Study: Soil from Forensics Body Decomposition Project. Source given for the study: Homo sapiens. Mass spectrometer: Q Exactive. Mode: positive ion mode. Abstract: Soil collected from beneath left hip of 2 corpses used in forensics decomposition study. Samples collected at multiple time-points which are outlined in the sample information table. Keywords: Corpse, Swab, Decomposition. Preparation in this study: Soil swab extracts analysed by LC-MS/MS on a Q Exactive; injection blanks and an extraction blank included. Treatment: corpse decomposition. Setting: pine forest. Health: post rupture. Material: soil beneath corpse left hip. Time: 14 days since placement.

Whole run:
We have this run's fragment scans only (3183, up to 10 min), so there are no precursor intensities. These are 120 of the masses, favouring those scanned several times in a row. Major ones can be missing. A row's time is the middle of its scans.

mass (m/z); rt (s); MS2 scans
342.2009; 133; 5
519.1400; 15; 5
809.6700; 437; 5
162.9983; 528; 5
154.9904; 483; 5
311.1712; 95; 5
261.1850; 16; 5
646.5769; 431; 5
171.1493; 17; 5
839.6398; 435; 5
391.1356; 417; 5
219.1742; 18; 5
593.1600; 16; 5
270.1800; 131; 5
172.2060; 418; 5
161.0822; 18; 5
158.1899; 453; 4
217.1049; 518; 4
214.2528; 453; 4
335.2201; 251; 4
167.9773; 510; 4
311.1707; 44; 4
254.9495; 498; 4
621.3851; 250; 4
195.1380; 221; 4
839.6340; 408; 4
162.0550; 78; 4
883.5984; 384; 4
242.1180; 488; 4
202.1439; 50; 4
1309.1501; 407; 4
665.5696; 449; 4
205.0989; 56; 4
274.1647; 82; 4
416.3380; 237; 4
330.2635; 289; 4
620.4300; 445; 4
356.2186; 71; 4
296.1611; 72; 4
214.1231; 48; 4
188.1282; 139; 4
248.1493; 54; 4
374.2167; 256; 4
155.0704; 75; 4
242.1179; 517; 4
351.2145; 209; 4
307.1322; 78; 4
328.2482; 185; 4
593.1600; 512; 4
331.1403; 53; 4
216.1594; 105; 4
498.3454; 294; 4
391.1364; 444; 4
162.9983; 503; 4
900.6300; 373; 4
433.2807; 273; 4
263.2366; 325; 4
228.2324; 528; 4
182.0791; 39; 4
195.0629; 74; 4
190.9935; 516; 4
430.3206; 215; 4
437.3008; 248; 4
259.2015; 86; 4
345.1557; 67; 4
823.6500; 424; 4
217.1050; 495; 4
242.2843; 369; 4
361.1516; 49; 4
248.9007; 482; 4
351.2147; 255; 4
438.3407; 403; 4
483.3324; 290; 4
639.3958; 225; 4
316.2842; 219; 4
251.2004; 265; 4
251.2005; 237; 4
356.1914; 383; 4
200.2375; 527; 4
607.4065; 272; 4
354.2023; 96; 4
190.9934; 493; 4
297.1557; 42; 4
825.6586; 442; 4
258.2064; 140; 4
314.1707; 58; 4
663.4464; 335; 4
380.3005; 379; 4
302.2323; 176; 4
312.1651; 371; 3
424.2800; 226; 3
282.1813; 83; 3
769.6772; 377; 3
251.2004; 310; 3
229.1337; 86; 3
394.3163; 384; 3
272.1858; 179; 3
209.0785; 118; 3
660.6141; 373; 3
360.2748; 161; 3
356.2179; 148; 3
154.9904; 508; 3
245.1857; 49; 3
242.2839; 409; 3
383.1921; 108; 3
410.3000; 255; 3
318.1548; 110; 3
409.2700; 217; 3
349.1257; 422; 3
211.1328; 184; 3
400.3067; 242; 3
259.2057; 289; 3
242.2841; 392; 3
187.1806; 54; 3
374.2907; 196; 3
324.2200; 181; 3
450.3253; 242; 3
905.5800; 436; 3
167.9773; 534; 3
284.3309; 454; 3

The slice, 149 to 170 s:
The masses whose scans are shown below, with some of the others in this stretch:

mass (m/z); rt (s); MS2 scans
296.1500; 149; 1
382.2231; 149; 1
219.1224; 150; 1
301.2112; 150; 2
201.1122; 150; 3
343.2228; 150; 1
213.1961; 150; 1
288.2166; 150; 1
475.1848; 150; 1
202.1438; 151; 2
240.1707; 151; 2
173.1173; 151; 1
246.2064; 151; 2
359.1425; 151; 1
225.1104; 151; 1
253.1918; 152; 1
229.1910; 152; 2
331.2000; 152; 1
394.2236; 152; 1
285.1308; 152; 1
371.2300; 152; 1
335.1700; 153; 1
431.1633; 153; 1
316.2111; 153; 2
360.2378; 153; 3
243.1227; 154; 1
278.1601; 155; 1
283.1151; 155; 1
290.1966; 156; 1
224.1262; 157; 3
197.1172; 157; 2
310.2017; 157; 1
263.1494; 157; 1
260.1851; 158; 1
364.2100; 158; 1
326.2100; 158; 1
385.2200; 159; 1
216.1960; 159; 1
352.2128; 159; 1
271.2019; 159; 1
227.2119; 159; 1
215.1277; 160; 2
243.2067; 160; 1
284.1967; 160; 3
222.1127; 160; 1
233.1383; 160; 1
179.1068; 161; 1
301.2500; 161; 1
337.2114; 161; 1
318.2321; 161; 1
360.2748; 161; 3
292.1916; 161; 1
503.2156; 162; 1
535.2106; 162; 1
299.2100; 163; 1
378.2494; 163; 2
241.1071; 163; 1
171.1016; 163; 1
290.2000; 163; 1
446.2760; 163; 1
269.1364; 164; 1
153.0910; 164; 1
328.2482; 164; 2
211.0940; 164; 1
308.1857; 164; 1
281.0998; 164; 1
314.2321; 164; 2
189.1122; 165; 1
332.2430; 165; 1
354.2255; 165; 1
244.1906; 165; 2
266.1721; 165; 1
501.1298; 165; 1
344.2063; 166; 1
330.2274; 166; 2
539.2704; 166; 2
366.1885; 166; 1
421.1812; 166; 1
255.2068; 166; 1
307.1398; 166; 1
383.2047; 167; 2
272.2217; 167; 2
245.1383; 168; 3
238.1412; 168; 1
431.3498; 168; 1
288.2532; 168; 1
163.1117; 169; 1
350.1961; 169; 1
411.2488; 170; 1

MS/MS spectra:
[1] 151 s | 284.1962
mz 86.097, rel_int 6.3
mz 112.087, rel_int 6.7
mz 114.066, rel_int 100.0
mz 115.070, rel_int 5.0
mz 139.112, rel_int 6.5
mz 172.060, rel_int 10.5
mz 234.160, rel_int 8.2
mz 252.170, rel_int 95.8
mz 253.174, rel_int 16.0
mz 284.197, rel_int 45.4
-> Tentative composition C14H26N3O3+.
Fragment ions: 284.197 = C14H26N3O3+ (precursor) | 252.170 = C13H22N3O2+ loss of CH4O | 234.160 = C13H20N3O+ | 139.112 = C9H15O+ | 114.066 = C4H8N3O+ | 112.087 = C5H10N3+ | 86.097 = C5H12N+

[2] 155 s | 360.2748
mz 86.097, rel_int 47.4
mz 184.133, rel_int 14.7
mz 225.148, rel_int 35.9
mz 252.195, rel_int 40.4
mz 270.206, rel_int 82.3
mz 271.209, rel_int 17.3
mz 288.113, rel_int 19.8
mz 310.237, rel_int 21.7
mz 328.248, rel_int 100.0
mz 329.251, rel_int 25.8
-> By mass alone: 86.097 C5H12N+. Formula candidates: C19H38NO5+ 0.46.

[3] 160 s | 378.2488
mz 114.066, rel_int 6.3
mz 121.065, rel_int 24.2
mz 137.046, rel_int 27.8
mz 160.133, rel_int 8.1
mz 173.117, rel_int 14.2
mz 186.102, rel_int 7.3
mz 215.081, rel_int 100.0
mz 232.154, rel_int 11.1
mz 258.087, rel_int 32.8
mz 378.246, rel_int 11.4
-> By mass alone: 160.133 C8H18NO2+, 137.046 C5H5N4O+, 121.065 C8H9O+, 114.066 C4H8N3O+.

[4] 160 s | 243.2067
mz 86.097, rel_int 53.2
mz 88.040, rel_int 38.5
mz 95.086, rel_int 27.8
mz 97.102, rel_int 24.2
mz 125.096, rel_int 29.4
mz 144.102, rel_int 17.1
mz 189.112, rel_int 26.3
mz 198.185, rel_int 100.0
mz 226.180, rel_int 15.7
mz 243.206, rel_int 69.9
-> Likely formula C13H26N2O2 ([M+H]+, ion C13H27N2O2+).
Fragment ions: 243.206 = C13H27N2O2+ (precursor) | 226.180 = C13H24NO2+ loss of NH3 | 198.185 = C12H24NO+ loss of CH3NO | 144.102 = C7H14NO2+ loss of C6H13N | 97.102 = C7H13+ | 95.086 = C7H11+ | 88.040 = C3H6NO2+ | 86.097 = C5H12N+

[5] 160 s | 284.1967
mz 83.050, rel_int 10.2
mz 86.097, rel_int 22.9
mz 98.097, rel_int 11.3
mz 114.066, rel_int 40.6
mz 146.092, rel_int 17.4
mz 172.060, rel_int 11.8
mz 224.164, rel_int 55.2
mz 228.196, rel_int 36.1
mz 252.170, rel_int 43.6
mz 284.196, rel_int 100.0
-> Likely formula C14H25N3O3 ([M+H]+, ion C14H26N3O3+).
Fragment ions: 284.196 = C14H26N3O3+ (precursor) | 252.170 = C13H22N3O2+ loss of CH4O | 228.196 = C13H26NO2+ loss of CN2O | 224.164 = C13H22NO2+ loss of CH4N2O | 146.092 = C5H12N3O2+ | 114.066 = C4H8N3O+ | 98.097 = C6H12N+ | 86.097 = C5H12N+ | 83.050 = C5H7O+

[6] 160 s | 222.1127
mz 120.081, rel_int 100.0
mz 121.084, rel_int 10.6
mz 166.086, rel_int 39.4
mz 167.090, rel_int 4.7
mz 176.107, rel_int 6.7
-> [M+H]+ of C12H15NO3; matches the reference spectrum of CCC(=O)NC(Cc1ccccc1)C(=O)O.
Fragment ions: 176.107 = C11H14NO+ loss of CH2O2 | 166.086 = C9H12NO2+ from *NC(Cc1ccccc1)C(=O)O | 120.081 = C8H10N+ phenylalanine immonium

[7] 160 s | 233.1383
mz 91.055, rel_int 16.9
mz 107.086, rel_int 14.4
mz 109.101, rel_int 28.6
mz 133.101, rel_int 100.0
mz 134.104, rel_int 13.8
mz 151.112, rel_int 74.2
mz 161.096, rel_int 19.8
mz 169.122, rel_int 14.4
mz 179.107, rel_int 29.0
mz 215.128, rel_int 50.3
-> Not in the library, but it fragments like Hydroxysebacic acid (O=C(O)CCCCCCC(O)CC(=O)O) offset by +14.0157 = +CH2. That gives C11H20O5 ([M+H]+). Suggests one more CH2 (methylated form or homolog). Treat the relationship as a lead only.
Fragment ions: 215.128 = C11H19O4+ loss of H2O | 179.107 = C11H15O2+ loss of 3 H2O | 169.122 = C10H17O2+ loss of CH2O2 + H2O | 161.096 = C11H13O+ | 151.112 = C10H15O+ | 109.101 = C8H13+ | 107.086 = C8H11+ | 91.055 = C7H7+

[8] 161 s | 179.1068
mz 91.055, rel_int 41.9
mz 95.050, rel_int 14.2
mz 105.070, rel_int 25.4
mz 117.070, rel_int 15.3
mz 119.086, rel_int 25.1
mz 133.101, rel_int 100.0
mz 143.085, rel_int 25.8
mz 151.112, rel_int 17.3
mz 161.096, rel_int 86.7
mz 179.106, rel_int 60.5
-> Ion formula C11H15O2+; adduct and structure open. May be an in-source fragment.
Fragment ions: 179.106 = C11H15O2+ (precursor) | 161.096 = C11H13O+ loss of H2O | 151.112 = C10H15O+ loss of CO | 143.085 = C11H11+ loss of 2 H2O | 119.086 = C9H11+ loss of C2H4O2 | 117.070 = C9H9+ loss of C2H6O2 | 105.070 = C8H9+ loss of C3H6O2 | 95.050 = C6H7O+ loss of C5H8O | 91.055 = C7H7+ loss of C4H8O2

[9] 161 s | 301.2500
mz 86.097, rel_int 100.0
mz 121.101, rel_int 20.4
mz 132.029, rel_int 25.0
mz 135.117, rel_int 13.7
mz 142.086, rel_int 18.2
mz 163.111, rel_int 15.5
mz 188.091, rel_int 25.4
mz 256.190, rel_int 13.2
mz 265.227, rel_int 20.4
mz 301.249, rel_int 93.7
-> By mass alone: 142.086 C7H12NO2+, 135.117 C10H15+, 86.097 C5H12N+.

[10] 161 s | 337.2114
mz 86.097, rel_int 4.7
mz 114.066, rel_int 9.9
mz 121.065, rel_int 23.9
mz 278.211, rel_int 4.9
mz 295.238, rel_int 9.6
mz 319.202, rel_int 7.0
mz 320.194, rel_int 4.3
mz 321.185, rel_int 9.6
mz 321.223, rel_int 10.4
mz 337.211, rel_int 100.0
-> Likely formula C18H28N2O4 ([M+H]+, ion C18H29N2O4+).
Fragment ions: 337.211 = C18H29N2O4+ (precursor) | 319.202 = C18H27N2O3+ loss of H2O | 278.211 = C17H28NO2+ loss of CHNO2 | 121.065 = C8H9O+ | 86.097 = C5H12N+

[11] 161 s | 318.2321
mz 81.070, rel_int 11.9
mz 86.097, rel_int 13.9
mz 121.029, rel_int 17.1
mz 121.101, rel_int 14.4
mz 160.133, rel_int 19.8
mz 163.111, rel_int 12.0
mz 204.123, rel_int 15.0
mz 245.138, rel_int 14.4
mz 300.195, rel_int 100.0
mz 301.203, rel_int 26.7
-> By mass alone: 86.097 C5H12N+, 81.070 C6H9+.

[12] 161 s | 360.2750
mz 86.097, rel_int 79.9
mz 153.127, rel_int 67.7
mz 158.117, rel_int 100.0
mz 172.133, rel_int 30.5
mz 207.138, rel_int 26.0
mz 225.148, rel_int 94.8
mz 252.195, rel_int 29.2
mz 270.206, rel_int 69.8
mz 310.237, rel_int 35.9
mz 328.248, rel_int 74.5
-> Tentative composition C19H38NO5+.
Fragment ions: 328.248 = C18H34NO4+ loss of CH4O | 310.237 = C18H32NO3+ | 270.206 = C15H28NO3+ loss of C4H10O2 | 172.133 = C9H18NO2+ | 158.117 = C8H16NO2+ | 153.127 = C10H17O+ | 86.097 = C5H12N+

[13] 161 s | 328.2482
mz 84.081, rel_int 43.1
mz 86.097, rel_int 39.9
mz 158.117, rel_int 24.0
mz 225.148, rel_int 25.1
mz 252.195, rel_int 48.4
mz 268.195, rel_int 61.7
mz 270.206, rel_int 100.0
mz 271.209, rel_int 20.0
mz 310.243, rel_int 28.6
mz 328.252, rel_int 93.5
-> Ion formula C18H34NO4+; adduct and structure open.
Fragment ions: 328.252 = C18H34NO4+ (precursor) | 270.206 = C15H28NO3+ loss of C3H6O | 252.195 = C15H26NO2+ loss of C3H8O2 | 225.148 = C13H21O3+ | 158.117 = C8H16NO2+ | 86.097 = C5H12N+ | 84.081 = C5H10N+

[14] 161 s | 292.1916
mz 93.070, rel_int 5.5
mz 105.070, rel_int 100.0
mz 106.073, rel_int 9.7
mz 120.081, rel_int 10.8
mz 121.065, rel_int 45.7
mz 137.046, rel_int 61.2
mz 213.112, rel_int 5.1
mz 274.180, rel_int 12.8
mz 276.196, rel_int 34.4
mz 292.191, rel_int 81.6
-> Ion formula C17H26NO3+; adduct and structure open.
Fragment ions: 292.191 = C17H26NO3+ (precursor) | 274.180 = C17H24NO2+ loss of H2O | 121.065 = C8H9O+ | 120.081 = C8H10N+ | 105.070 = C8H9+ | 93.070 = C7H9+

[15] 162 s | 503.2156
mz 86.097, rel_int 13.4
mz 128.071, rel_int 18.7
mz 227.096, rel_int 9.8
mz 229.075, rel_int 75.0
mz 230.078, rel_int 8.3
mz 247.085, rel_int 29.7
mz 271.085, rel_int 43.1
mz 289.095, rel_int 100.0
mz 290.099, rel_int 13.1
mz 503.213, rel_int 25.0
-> By mass alone: 128.071 C6H10NO2+, 86.097 C5H12N+.

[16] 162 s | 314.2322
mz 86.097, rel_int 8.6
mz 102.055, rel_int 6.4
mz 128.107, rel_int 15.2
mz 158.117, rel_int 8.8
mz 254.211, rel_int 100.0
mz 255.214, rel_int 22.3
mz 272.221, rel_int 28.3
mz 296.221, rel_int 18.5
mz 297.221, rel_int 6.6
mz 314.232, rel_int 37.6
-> Ion formula C17H32NO4+; adduct and structure open.
Fragment ions: 314.232 = C17H32NO4+ (precursor) | 296.221 = C17H30NO3+ loss of H2O | 272.221 = C15H30NO3+ loss of C2H2O | 254.211 = C15H28NO2+ loss of C2H4O2 | 158.117 = C8H16NO2+ | 128.107 = C7H14NO+ | 102.055 = C4H8NO2+ | 86.097 = C5H12N+

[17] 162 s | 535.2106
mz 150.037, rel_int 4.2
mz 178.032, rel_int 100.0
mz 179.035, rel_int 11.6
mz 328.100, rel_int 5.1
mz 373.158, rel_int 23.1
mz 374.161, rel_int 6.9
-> Likely formula C26H34N2O8S ([M+H]+, ion C26H35N2O8S+). Class: Benzothiazepines.
Chance of each structure for C26H34N2O8S [M+H]+: 20% COc1ccc(C2Sc3ccccc3N(CCN(C)C)C(=O)C2OC2OC(CO)C(O)C(O)C2O)cc1 (in silico) | 80% none of these
Fragment ions: 373.158 = C20H25N2O3S+ | 328.100 = C18H18NO3S+ | 178.032 = C9H8NOS+ | 150.037 = C8H8NS+

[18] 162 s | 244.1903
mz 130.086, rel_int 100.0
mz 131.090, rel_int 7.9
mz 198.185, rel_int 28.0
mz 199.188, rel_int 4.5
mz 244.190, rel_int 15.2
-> Likely formula C13H25NO3 ([M+H]+, ion C13H26NO3+).
Fragment ions: 244.190 = C13H26NO3+ (precursor) | 198.185 = C12H24NO+ loss of CH2O2 | 130.086 = C6H12NO2+

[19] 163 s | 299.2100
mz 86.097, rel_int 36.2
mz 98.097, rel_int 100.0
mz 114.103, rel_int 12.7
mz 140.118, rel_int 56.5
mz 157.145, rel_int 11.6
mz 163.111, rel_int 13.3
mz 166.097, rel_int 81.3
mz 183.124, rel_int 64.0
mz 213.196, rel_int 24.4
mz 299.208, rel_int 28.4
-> By mass alone: 98.097 C6H12N+, 86.097 C5H12N+.

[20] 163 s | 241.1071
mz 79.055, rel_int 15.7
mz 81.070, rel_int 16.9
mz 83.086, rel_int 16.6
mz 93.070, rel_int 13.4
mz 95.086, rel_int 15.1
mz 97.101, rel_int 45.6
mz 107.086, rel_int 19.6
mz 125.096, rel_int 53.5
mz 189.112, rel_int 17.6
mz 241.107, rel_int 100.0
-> Formula C12H16O5 ([M+H]+), rings plus double bonds: 5. No structure assigned.
Fragment ions: 241.107 = C12H17O5+ (precursor) | 107.086 = C8H11+ | 97.101 = C7H13+ | 95.086 = C7H11+ | 93.070 = C7H9+ | 83.086 = C6H11+ | 81.070 = C6H9+ | 79.055 = C6H7+

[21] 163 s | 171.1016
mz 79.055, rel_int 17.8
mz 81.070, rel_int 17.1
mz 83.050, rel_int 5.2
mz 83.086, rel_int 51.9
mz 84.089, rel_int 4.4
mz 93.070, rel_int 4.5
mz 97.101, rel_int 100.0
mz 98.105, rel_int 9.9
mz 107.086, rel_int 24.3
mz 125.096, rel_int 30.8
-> Ion formula C9H15O3+; adduct and structure open.
Fragment ions: 107.086 = C8H11+ loss of CH2O2 + H2O | 97.101 = C7H13+ loss of C2H2O3 | 93.070 = C7H9+ loss of C2H6O3 | 83.086 = C6H11+ loss of C3H4O3 | 83.050 = C5H7O+ loss of C4H8O2 | 81.070 = C6H9+ loss of C3H6O3 | 79.055 = C6H7+ loss of C3H8O3

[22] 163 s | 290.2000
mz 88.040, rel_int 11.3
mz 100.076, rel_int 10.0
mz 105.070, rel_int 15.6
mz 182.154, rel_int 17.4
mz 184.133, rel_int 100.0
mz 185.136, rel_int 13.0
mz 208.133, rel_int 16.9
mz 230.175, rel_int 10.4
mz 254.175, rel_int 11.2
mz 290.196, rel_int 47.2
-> By mass alone: 100.076 C5H10NO+, 88.040 C3H6NO2+.

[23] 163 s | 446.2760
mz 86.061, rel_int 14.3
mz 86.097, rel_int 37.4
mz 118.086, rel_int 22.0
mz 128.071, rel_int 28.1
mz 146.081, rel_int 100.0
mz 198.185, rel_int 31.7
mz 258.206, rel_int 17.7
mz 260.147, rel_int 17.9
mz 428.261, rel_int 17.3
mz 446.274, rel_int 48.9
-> Tentative composition C22H40NO8+. This ion alone may not settle the call.
Fragment ions: 446.274 = C22H40NO8+ (precursor) | 258.206 = C14H28NO3+ | 198.185 = C12H24NO+ | 146.081 = C6H12NO3+ | 128.071 = C6H10NO2+ | 118.086 = C5H12NO2+ | 86.097 = C5H12N+ | 86.061 = C4H8NO+

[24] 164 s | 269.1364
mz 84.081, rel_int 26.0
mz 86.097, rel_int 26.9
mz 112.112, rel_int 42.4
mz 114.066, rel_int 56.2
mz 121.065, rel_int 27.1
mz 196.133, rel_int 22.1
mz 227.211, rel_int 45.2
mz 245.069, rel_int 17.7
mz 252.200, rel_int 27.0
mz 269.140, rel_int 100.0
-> By mass alone: 114.066 C4H8N3O+, 112.112 C7H14N+, 86.097 C5H12N+, 84.081 C5H10N+.

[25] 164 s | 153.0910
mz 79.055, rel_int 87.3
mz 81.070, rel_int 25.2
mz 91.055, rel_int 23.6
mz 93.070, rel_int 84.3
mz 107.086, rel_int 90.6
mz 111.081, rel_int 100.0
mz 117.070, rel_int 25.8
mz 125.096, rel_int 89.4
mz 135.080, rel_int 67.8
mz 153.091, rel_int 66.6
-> Ion formula C9H13O2+; adduct and structure open.
Fragment ions: 153.091 = C9H13O2+ (precursor) | 135.080 = C9H11O+ loss of H2O | 117.070 = C9H9+ loss of 2 H2O | 111.081 = C7H11O+ loss of C2H2O | 107.086 = C8H11+ loss of CH2O2 | 93.070 = C7H9+ loss of C2H4O2 | 91.055 = C7H7+ loss of C2H6O2 | 81.070 = C6H9+ loss of C3H4O2 | 79.055 = C6H7+ loss of C3H6O2

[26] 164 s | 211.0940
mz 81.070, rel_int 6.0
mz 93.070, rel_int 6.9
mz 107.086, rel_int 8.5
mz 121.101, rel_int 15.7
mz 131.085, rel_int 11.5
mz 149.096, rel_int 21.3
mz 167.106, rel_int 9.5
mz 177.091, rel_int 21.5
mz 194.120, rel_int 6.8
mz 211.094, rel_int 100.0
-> By mass alone: 81.070 C6H9+.

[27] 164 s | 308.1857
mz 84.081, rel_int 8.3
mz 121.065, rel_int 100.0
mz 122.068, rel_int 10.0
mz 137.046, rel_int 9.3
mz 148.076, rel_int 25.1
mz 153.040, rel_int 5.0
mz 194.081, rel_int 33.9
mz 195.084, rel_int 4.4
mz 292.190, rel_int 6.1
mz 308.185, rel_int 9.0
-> Likely formula C17H25NO4 ([M+H]+, ion C17H26NO4+).
Chance of each structure for C17H25NO4 [M+H]+: 17% CCCCCC(=O)CC(NCCc1ccc(O)cc1)C(=O)O (in silico) | 83% none of these
Fragment ions: 308.185 = C17H26NO4+ (precursor) | 194.081 = C10H12NO3+ | 148.076 = C9H10NO+ | 121.065 = C8H9O+ | 84.081 = C5H10N+

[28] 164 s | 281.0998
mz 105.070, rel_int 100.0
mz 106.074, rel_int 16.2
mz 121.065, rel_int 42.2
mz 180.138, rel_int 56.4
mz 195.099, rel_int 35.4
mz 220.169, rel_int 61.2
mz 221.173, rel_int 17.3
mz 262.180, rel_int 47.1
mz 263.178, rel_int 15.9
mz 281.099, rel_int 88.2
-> Mass differences fit C3H2O3 to 195.099. By mass alone: 121.065 C8H9O+, 105.070 C8H9+.

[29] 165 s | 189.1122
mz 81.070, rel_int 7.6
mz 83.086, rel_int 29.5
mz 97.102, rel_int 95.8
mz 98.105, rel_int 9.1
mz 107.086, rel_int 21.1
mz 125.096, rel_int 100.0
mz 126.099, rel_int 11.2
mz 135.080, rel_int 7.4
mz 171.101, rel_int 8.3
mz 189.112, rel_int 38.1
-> [M+H]+ of Azelaic acid (C9H16O4); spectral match. O=C(O)CCCCCCCC(=O)O Lipid shorthand: FA 9:1;O2.
Fragment ions: 189.112 = C9H17O4+ (precursor) | 171.101 = C9H15O3+ loss of H2O | 135.080 = C9H11O+ loss of 3 H2O | 107.086 = C8H11+ | 97.102 = C7H13+ loss of C2H4O4 | 83.086 = C6H11+ | 81.070 = C6H9+

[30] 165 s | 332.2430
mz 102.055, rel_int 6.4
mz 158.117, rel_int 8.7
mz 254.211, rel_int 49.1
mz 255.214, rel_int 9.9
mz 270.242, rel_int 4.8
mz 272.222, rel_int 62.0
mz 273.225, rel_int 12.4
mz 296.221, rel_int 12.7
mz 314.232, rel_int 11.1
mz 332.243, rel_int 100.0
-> Likely formula C17H33NO5 ([M+H]+, ion C17H34NO5+).
Fragment ions: 332.243 = C17H34NO5+ (precursor) | 314.232 = C17H32NO4+ loss of H2O | 296.221 = C17H30NO3+ loss of 2 H2O | 272.222 = C15H30NO3+ loss of C2H4O2 | 270.242 = C16H32NO2+ loss of CH2O3 | 254.211 = C15H28NO2+ loss of C2H6O3 | 158.117 = C8H16NO2+ | 102.055 = C4H8NO2+

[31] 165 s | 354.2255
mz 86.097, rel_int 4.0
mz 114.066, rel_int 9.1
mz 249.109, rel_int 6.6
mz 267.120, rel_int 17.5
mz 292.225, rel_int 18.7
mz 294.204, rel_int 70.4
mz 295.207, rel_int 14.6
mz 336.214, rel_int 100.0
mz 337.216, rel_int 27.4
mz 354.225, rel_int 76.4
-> Comes out with scan 30, and the two masses fit one molecule, C17H33NO5, as [M+H]+ there and [M+Na]+ here. That would make the ion C17H33NNaO5+.
Fragment ions: 354.225 = C17H33NNaO5+ (precursor) | 336.214 = C17H31NNaO4+ loss of H2O | 294.204 = C15H29NNaO3+ loss of C2H4O2 | 292.225 = C16H31NNaO2+ loss of CH2O3 | 267.120 = C12H20NaO5+ loss of C5H13N

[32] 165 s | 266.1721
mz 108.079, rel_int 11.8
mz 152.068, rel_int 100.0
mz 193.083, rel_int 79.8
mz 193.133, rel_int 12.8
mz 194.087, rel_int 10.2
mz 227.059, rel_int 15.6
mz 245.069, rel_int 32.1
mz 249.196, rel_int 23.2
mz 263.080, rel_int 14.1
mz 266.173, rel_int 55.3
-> Comes out with scan 18, and together they fit one molecule, C13H25NO3, as [M+H]+ there and [M+Na]+ here. The ion is then C13H25NNaO3+.
Fragment ions: 266.173 = C13H25NNaO3+ (precursor) | 193.083 = C9H14NaO3+ loss of C4H11N | 152.068 = C6H11NNaO2+ | 108.079 = C5H11NNa+

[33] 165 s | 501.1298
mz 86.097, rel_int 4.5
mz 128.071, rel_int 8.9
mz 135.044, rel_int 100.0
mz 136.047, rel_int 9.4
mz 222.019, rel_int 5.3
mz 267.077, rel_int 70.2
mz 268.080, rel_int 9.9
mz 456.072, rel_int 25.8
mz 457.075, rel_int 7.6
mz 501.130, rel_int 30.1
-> Mass differences fit C2H7N to 456.072. By mass alone: 128.071 C6H10NO2+.

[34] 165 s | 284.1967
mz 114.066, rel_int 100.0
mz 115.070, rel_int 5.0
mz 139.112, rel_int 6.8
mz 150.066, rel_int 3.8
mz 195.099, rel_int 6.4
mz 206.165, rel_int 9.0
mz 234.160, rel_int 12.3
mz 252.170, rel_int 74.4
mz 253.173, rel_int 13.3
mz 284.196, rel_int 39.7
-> Likely formula C14H25N3O3 ([M+H]+, ion C14H26N3O3+).
Fragment ions: 284.196 = C14H26N3O3+ (precursor) | 252.170 = C13H22N3O2+ loss of CH4O | 234.160 = C13H20N3O+ | 206.165 = C12H20N3+ loss of C2H6O3 | 139.112 = C9H15O+ | 114.066 = C4H8N3O+

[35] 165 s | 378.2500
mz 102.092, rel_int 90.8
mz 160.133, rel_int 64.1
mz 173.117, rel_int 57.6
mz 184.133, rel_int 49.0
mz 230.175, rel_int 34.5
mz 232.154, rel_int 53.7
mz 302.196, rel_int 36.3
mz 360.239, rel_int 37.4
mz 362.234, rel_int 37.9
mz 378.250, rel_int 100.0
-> Mass differences fit H2O to 360.239. Formula candidates: C18H36NO7+ 0.68. Assuming C18H36NO7+: peaks explained: 360.239 C18H34NO6+, 302.196 C15H28NO5+, 232.154 C11H22NO4+, 230.175 C12H24NO3+, 184.133 C10H18NO2+, 173.117 C9H17O3+, 160.133 C8H18NO2+, 102.092 C5H12NO+.

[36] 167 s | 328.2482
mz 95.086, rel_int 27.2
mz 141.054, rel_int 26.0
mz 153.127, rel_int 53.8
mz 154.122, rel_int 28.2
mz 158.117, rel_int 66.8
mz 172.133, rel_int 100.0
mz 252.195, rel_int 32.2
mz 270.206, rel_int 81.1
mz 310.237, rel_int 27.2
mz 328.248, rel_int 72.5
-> Ion formula C18H34NO4+; adduct and structure open.
Fragment ions: 328.248 = C18H34NO4+ (precursor) | 310.237 = C18H32NO3+ loss of H2O | 270.206 = C15H28NO3+ loss of C3H6O | 252.195 = C15H26NO2+ loss of C3H8O2 | 172.133 = C9H18NO2+ | 158.117 = C8H16NO2+ | 153.127 = C10H17O+ | 141.054 = C7H9O3+ | 95.086 = C7H11+

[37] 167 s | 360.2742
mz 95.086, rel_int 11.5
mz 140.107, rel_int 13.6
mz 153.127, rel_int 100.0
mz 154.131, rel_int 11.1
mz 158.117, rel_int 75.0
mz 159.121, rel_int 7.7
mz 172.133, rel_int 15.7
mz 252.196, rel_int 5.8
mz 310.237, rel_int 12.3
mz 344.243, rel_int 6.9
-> Tentative composition C19H38NO5+.
Fragment ions: 344.243 = C18H34NO5+ loss of CH4 | 310.237 = C18H32NO3+ | 172.133 = C9H18NO2+ | 158.117 = C8H16NO2+ | 153.127 = C10H17O+ | 140.107 = C8H14NO+ | 95.086 = C7H11+

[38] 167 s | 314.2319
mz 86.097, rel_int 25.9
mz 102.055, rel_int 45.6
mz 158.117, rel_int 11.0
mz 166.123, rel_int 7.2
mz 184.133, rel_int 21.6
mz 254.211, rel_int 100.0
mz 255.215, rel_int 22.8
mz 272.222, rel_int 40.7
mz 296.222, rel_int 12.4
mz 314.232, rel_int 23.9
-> Comes out with scan 30, and together they fit one molecule, C17H33NO5, as [M+H]+ there and [M+H-H2O]+ here. So this ion is probably C17H32NO4+.
Fragment ions: 314.232 = C17H32NO4+ (precursor) | 296.222 = C17H30NO3+ loss of H2O | 272.222 = C15H30NO3+ loss of C2H2O | 254.211 = C15H28NO2+ loss of C2H4O2 | 184.133 = C10H18NO2+ | 166.123 = C10H16NO+ | 158.117 = C8H16NO2+ | 102.055 = C4H8NO2+ | 86.097 = C5H12N+

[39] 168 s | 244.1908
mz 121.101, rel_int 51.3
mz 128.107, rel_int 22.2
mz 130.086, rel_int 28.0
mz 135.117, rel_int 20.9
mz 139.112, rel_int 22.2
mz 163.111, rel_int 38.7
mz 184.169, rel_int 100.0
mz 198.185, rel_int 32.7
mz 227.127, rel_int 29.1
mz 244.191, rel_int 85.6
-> Likely formula C13H25NO3 ([M+H]+, ion C13H26NO3+).
Fragment ions: 244.191 = C13H26NO3+ (precursor) | 198.185 = C12H24NO+ loss of CH2O2 | 184.169 = C11H22NO+ loss of C2H4O2 | 163.111 = C11H15O+ | 139.112 = C9H15O+ | 135.117 = C10H15+ | 130.086 = C6H12NO2+ | 128.107 = C7H14NO+

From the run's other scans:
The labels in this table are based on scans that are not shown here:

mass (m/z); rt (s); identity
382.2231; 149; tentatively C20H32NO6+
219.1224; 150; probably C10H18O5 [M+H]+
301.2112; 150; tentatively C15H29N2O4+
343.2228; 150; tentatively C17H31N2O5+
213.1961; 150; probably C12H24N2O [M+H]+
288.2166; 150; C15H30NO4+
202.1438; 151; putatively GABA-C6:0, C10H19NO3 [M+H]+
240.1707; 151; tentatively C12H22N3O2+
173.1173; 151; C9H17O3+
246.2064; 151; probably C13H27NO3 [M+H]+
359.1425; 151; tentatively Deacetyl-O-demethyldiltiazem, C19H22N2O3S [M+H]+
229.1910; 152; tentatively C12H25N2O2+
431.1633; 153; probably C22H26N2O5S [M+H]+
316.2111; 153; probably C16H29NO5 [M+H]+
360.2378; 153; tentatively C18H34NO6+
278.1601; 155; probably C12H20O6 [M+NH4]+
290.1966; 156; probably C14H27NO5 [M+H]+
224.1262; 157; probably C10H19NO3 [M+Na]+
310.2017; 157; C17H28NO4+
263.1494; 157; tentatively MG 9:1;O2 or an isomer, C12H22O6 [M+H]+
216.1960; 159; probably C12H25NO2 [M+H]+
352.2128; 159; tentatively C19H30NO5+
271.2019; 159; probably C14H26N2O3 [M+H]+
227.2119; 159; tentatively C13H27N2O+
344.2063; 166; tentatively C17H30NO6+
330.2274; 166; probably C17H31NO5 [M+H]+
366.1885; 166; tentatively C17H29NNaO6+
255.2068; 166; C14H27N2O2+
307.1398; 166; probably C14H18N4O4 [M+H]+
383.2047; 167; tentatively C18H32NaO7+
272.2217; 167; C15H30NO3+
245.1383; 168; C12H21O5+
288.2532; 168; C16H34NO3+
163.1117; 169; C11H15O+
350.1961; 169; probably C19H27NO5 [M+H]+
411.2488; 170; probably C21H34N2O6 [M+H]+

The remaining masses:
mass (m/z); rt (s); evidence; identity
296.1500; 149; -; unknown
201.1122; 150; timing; probably [M+H-H2O]+ of the molecule that gives 219.1224 (C10H18O5)
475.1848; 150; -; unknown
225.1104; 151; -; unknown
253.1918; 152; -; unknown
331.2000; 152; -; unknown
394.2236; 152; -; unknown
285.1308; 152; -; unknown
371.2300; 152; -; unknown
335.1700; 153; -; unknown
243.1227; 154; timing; probably [M+H-H2O]+ of the molecule that gives 278.1601 (C12H20O6)
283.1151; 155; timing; probably [M+Na]+ of the molecule that gives 278.1601 (C12H20O6)
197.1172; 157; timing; probably [M+H-2H2O]+ of the molecule that gives 233.1383 (C11H20O5)
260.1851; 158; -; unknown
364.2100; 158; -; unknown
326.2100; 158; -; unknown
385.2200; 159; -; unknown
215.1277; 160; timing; probably [M+H-H2O]+ of the molecule that gives 233.1383 (C11H20O5)
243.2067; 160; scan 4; probably C13H26N2O2 [M+H]+
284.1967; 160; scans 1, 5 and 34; probably C14H25N3O3 [M+H]+
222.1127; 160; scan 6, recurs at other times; putatively CCC(=O)NC(Cc1ccccc1)C(=O)O, C12H15NO3 [M+H]+ (perhaps background, or a peak's tail)
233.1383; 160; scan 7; probably C11H20O5 [M+H]+
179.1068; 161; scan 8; C11H15O2+
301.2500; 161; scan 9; unknown
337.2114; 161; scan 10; probably C18H28N2O4 [M+H]+
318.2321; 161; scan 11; unknown
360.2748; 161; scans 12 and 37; tentatively C19H38NO5+
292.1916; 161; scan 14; C17H26NO3+
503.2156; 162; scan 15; unknown
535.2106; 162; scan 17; probably C26H34N2O8S [M+H]+
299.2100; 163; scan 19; unknown
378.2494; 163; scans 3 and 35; unknown
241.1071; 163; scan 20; probably C12H16O5 [M+H]+
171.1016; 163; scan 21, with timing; probably [M+H-H2O]+ of the molecule that gives 189.1122 (putatively Azelaic acid)
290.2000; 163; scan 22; unknown
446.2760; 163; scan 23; tentatively C22H40NO8+
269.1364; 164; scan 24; unknown
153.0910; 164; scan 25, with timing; probably [M+H-2H2O]+ of the molecule that gives 189.1122 (putatively Azelaic acid)
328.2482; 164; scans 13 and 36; C18H34NO4+
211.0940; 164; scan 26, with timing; probably [M+Na]+ of the molecule that gives 189.1122 (putatively Azelaic acid)
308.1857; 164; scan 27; probably C17H25NO4 [M+H]+
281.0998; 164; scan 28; unknown
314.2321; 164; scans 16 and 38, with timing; probably [M+H-H2O]+ of the molecule that gives 332.2430 (C17H33NO5)
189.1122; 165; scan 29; putatively Azelaic acid, C9H16O4 [M+H]+
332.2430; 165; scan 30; probably C17H33NO5 [M+H]+
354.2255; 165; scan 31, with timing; probably [M+Na]+ of the molecule that gives 332.2430 (C17H33NO5)
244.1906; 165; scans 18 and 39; probably C13H25NO3 [M+H]+
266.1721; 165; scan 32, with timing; probably [M+Na]+ of the molecule that gives 244.1906 (C13H25NO3)
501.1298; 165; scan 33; unknown
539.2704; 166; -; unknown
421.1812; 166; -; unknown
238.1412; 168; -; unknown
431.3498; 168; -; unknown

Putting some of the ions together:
- At 150 s, 2 masses probably come from one molecule, C10H18O5: 219.1224 [M+H]+ and 201.1122 [M+H-H2O]+.
- At 155 s, 3 masses probably come from one molecule, C12H20O6: 278.1601 [M+NH4]+, 283.1151 [M+Na]+ and 243.1227 [M+H-H2O]+.
- At 160 s, 3 masses probably come from one molecule, C11H20O5: 233.1383 [M+H]+, 215.1277 [M+H-H2O]+ and 197.1172 [M+H-2H2O]+.
- At 165 s, 4 masses probably come from one molecule, putatively Azelaic acid (C9H16O4): 189.1122 [M+H]+, 211.0940 [M+Na]+, 171.1016 [M+H-H2O]+ and 153.0910 [M+H-2H2O]+.
- At 165 s, 3 masses probably come from one molecule, C17H33NO5: 332.2430 [M+H]+, 354.2255 [M+Na]+ and 314.2321 [M+H-H2O]+.
- At 165 s, 2 masses probably come from one molecule, C13H25NO3: 244.1906 [M+H]+ and 266.1721 [M+Na]+.